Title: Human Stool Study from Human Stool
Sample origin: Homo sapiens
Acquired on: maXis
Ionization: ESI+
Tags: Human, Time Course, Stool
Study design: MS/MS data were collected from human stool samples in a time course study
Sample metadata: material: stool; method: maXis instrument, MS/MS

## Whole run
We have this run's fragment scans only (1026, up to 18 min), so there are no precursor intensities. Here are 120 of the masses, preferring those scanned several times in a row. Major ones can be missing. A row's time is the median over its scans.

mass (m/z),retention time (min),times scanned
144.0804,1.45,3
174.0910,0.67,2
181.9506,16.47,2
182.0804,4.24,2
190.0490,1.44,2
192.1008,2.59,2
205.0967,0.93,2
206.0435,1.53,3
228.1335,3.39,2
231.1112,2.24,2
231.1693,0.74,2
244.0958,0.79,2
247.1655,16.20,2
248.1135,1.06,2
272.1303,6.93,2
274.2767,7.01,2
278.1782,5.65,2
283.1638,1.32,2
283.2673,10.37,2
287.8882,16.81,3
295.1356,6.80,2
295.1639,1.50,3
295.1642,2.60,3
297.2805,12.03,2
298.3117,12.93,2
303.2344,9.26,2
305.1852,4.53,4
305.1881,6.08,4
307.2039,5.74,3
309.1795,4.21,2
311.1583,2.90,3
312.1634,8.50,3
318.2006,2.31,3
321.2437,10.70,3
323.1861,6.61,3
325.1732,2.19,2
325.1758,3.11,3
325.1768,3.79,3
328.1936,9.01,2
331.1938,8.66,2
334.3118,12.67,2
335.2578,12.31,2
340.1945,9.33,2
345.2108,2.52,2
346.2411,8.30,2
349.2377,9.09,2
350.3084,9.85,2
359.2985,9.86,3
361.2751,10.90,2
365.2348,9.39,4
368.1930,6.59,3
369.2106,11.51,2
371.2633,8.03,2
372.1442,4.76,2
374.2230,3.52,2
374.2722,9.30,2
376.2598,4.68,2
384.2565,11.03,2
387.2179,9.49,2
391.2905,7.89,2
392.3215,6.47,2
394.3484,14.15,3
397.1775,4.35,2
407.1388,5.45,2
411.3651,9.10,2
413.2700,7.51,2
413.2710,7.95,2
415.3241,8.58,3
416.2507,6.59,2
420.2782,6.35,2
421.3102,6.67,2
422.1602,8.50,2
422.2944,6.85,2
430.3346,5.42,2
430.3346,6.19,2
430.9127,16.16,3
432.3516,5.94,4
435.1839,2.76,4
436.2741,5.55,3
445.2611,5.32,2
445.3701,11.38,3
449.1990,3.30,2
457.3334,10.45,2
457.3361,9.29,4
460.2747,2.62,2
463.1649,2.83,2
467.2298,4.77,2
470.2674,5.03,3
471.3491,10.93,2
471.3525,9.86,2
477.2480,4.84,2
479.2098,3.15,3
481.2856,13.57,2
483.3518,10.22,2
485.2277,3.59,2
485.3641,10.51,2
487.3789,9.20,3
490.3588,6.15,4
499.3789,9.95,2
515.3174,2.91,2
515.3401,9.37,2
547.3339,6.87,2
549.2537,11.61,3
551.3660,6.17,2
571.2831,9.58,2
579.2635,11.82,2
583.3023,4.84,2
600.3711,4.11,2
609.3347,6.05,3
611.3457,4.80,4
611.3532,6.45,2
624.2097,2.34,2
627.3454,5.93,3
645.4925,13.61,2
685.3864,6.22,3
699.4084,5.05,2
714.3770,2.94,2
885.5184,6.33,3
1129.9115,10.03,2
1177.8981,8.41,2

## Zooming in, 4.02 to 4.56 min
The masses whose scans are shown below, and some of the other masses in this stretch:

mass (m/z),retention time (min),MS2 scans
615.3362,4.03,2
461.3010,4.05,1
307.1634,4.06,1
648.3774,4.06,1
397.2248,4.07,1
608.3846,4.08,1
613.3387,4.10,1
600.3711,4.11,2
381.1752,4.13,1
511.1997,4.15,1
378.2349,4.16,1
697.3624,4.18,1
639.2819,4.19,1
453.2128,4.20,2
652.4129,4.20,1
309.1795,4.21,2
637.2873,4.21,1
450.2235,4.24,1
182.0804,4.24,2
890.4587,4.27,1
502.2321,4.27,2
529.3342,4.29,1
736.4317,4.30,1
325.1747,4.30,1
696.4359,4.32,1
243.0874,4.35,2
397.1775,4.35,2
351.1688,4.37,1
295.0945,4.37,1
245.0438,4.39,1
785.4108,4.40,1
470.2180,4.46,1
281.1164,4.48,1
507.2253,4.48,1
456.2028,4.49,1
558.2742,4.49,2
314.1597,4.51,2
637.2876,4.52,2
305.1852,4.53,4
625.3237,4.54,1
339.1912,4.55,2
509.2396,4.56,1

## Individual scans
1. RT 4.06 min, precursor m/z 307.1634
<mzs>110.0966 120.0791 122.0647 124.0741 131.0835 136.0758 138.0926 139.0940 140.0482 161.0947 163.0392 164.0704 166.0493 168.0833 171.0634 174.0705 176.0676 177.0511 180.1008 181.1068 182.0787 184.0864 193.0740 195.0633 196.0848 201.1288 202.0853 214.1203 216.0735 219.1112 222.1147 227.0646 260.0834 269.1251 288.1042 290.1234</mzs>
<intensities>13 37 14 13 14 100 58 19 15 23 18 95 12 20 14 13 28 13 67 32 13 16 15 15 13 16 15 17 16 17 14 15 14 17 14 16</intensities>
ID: By mass alone: 138.0926 C8H12NO+, 110.0966 C7H12N+. Ranked ion formulas (unconfirmed): C11H23N4O6+, score 0.14. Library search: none.

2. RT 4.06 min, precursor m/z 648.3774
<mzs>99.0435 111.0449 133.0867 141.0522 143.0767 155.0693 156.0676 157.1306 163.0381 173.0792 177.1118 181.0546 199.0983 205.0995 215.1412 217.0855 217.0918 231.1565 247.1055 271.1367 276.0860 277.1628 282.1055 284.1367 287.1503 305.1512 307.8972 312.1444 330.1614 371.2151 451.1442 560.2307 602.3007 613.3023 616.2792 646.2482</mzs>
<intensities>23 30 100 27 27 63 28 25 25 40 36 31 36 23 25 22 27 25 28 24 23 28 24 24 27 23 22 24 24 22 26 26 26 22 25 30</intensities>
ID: Formula: undetermined. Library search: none.

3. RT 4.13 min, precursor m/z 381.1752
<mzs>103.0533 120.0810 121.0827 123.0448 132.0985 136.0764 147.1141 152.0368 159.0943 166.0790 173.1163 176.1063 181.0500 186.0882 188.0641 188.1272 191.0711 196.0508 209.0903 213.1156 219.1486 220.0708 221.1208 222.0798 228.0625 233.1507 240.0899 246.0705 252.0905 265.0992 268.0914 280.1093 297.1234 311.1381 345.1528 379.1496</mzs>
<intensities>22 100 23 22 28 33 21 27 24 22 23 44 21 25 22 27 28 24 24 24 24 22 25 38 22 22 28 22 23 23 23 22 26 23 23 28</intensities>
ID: Neutral losses: 2 H2O to 345.1528. By mass alone: 120.0810 C8H10N+. Formula: undetermined. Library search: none.

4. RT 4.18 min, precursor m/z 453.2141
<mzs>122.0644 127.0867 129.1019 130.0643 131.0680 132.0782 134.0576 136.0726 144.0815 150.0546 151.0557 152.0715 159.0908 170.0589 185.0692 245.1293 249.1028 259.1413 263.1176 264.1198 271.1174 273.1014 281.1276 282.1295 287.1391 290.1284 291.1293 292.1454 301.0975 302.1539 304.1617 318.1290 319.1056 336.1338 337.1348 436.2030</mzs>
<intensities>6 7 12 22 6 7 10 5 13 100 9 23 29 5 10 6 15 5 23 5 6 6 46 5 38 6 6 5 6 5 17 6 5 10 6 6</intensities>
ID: Ion C24H29N4O5+, likely [M+H]+ of C24H28N4O5; structure open. (p = 0.75)

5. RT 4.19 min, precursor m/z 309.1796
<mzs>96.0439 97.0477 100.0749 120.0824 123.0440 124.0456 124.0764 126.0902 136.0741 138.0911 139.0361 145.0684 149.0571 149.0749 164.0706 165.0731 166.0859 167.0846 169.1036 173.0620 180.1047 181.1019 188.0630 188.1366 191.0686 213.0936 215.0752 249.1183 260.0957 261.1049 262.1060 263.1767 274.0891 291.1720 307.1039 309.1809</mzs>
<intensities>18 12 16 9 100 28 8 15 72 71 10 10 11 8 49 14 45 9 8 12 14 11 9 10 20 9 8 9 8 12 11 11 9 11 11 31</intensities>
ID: Formula: undetermined. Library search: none.

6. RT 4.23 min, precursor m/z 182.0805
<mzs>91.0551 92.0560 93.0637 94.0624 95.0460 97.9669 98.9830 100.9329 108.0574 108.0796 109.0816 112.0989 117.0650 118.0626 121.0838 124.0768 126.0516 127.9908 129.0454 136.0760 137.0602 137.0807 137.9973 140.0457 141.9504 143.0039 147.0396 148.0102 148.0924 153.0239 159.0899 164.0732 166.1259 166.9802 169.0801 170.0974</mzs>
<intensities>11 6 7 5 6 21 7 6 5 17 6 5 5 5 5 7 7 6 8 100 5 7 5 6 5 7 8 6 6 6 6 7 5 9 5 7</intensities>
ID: Neutral losses: C2H2O3 to 108.0796. Best ion formula, uncertain: C7H13NNaO3+.

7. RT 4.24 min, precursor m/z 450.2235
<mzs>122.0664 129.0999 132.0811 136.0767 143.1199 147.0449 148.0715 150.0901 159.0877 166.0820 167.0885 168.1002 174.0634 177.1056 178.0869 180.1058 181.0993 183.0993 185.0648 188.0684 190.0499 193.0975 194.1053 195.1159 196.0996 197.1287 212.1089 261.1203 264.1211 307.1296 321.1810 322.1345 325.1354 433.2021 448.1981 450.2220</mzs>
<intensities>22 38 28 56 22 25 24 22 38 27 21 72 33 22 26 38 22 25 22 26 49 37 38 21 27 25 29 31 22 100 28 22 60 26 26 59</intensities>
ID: Neutral losses: C5H7NO3 to 321.1810. By mass alone: 132.0811 C9H10N+. Formula: undetermined. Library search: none.

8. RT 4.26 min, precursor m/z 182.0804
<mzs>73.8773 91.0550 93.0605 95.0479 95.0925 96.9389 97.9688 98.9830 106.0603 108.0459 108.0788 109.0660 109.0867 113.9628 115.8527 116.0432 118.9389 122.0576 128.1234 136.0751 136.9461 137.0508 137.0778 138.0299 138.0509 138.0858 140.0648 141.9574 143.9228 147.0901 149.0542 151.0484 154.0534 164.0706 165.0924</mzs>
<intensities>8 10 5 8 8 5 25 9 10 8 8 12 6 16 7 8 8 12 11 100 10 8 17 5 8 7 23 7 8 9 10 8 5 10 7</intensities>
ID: Neutral losses: CH2O2 to 136.0751, C2H4O2 to 122.0576. Best ion formula, uncertain: C7H13NNaO3+. (p = 0.57)

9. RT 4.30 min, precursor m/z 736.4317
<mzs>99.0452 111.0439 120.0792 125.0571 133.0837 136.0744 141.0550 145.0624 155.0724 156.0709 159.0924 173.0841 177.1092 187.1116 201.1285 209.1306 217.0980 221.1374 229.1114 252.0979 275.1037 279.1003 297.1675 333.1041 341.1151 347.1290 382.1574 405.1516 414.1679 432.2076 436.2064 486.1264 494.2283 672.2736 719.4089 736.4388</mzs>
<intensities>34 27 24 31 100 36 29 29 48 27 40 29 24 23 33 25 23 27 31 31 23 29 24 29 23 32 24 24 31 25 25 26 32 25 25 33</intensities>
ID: By mass alone: 159.0924 C10H11N2+, 99.0452 C5H7O2+. Formula: undetermined. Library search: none.

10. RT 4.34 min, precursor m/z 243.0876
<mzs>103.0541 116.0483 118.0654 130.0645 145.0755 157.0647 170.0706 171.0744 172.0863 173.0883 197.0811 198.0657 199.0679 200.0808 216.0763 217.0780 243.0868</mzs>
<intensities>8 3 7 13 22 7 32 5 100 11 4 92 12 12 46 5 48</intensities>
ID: Neutral losses: HCN to 216.0763, HNCO to 200.0808, CH3NO to 198.0657. Ion formula C12H11N4O2+; adduct and structure open. This scan alone may not settle the call.

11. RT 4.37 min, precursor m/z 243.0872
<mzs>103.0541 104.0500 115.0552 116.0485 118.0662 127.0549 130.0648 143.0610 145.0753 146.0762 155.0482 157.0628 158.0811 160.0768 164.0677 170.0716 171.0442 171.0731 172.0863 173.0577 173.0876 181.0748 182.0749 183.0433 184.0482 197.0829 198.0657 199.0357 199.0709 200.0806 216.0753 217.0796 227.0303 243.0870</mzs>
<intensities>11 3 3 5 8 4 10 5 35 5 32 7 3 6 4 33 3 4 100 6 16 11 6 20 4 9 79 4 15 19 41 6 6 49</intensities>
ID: Neutral losses: HCN to 216.0753, HNCO to 200.0806, CH3NO to 198.0657. By mass alone: 143.0610 C9H7N2+, 118.0662 C8H8N+. Formula: undetermined. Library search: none.

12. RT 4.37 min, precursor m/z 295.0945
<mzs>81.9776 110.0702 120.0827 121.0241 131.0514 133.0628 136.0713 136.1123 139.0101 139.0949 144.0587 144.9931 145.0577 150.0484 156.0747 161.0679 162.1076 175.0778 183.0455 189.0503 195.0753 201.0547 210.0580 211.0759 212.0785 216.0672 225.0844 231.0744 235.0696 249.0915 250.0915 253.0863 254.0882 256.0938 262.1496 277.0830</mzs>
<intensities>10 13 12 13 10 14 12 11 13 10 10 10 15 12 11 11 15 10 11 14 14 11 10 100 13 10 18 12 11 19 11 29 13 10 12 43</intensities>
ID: Neutral losses: H2O to 277.0830. By mass alone: 136.1123 C9H14N+. Formula: undetermined. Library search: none.

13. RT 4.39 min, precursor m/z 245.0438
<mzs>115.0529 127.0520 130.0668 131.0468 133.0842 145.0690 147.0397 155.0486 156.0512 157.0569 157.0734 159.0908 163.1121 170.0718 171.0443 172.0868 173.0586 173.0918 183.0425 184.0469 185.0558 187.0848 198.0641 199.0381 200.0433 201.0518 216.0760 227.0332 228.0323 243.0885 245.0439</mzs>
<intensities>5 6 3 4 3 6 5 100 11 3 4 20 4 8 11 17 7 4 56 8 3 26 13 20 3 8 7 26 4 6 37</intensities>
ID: Neutral losses: H2O to 227.0332, CH2O2 to 199.0381. Ranked ion formulas (unconfirmed): C6H14O8P+, score 0.83; C11H10NaO5+, score 0.10. If right, neutral C6H13O8P, [M+H]+. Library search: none.

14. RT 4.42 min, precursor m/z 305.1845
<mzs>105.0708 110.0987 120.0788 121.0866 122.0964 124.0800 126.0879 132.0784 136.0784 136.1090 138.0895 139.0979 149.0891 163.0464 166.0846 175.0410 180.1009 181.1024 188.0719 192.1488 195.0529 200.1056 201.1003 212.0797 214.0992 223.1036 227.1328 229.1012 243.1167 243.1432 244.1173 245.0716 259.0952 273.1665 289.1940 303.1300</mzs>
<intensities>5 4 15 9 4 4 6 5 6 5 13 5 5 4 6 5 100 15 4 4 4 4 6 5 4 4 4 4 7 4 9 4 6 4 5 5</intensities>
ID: By mass alone: 121.0866 C5H13O3+, 105.0708 C8H9+. Ranked ion formulas (unconfirmed): C12H25N4O5+, score 0.12. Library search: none.

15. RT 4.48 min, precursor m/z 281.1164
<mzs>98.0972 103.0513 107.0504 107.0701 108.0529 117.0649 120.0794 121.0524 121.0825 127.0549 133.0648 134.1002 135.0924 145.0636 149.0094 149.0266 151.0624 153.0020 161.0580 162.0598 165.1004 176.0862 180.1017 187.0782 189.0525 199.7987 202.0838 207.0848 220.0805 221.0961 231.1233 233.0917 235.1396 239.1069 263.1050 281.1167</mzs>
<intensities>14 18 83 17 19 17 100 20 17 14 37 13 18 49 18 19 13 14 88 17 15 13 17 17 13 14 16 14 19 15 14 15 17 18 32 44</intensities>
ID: Neutral losses: H2O to 263.1050. By mass alone: 135.0924 C8H11N2+, 127.0549 C10H7+, 107.0701 C4H11O3+, 107.0504 C7H7O+, 98.0972 C6H12N+. Formula: undetermined. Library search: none.

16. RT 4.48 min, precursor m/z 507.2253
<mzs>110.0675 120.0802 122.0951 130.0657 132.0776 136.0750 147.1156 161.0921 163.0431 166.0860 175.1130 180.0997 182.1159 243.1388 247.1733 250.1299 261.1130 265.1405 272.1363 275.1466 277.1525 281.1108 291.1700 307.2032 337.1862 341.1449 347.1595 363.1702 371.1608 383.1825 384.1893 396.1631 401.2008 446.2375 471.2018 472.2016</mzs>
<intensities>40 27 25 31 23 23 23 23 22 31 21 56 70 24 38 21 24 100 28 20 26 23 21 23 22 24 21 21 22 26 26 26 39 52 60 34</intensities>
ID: Neutral losses: 2 H2O to 471.2018. By mass alone: 161.0921 C6H13N2O3+, 130.0657 C9H8N+. Formula: undetermined. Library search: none.

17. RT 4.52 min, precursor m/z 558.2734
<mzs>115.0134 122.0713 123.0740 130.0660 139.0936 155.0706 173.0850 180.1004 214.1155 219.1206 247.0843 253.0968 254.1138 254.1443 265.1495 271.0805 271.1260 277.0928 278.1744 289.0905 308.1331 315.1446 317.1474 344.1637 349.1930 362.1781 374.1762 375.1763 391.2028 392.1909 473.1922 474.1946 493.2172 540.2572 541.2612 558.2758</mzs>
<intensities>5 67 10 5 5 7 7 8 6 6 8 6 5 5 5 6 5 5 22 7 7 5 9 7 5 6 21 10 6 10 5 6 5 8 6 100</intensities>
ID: By mass alone: 130.0660 C9H8N+, 122.0713 C6H8N3+. Formula: undetermined. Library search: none.

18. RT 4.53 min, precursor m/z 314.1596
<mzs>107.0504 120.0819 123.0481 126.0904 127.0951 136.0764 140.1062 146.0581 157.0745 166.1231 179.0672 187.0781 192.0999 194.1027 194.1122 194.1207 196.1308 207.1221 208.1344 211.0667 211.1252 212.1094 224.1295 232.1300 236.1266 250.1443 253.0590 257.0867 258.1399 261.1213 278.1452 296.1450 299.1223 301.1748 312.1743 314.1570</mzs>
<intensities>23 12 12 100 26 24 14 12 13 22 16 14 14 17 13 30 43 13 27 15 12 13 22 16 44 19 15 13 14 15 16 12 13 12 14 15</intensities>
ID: By mass alone: 120.0819 C8H10N+, 107.0504 C7H7O+. Formula: undetermined. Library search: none.

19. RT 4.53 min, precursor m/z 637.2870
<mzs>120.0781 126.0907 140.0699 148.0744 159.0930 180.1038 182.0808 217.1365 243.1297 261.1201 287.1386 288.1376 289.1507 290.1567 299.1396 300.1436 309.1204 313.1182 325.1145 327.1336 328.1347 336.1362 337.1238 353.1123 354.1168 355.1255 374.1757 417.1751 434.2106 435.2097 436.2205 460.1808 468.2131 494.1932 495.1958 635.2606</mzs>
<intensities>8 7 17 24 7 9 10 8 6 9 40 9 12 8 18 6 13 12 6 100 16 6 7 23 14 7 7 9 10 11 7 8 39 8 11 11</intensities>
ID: Ion C33H41N4O9+, likely [M+H]+ of C33H40N4O9; structure open. (p = 0.85)

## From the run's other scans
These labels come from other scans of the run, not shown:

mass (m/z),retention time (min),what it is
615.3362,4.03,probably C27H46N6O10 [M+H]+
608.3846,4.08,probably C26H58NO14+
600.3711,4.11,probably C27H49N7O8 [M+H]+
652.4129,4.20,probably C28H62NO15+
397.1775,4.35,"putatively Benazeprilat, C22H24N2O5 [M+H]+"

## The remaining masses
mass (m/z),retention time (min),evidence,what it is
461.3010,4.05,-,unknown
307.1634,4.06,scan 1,unknown
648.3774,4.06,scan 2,unknown
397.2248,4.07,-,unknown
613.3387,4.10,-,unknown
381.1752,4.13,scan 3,unknown
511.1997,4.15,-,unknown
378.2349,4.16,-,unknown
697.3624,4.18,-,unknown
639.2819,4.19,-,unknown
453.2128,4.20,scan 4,probably C24H28N4O5 [M+H]+
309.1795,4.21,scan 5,unknown
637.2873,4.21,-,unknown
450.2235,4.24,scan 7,unknown
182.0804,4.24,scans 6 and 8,tentatively C7H13NNaO3+
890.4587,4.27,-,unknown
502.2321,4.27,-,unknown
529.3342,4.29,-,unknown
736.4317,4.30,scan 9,unknown
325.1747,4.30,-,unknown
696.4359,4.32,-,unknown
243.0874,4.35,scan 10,probably C12H11N4O2+
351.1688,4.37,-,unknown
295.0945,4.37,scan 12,unknown
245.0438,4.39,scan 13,unknown
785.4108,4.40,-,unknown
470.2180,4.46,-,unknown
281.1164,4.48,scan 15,unknown
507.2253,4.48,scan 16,unknown
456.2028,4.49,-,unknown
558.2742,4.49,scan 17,unknown
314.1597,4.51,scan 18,unknown
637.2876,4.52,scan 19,probably C33H40N4O9 [M+H]+
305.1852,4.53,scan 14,unknown
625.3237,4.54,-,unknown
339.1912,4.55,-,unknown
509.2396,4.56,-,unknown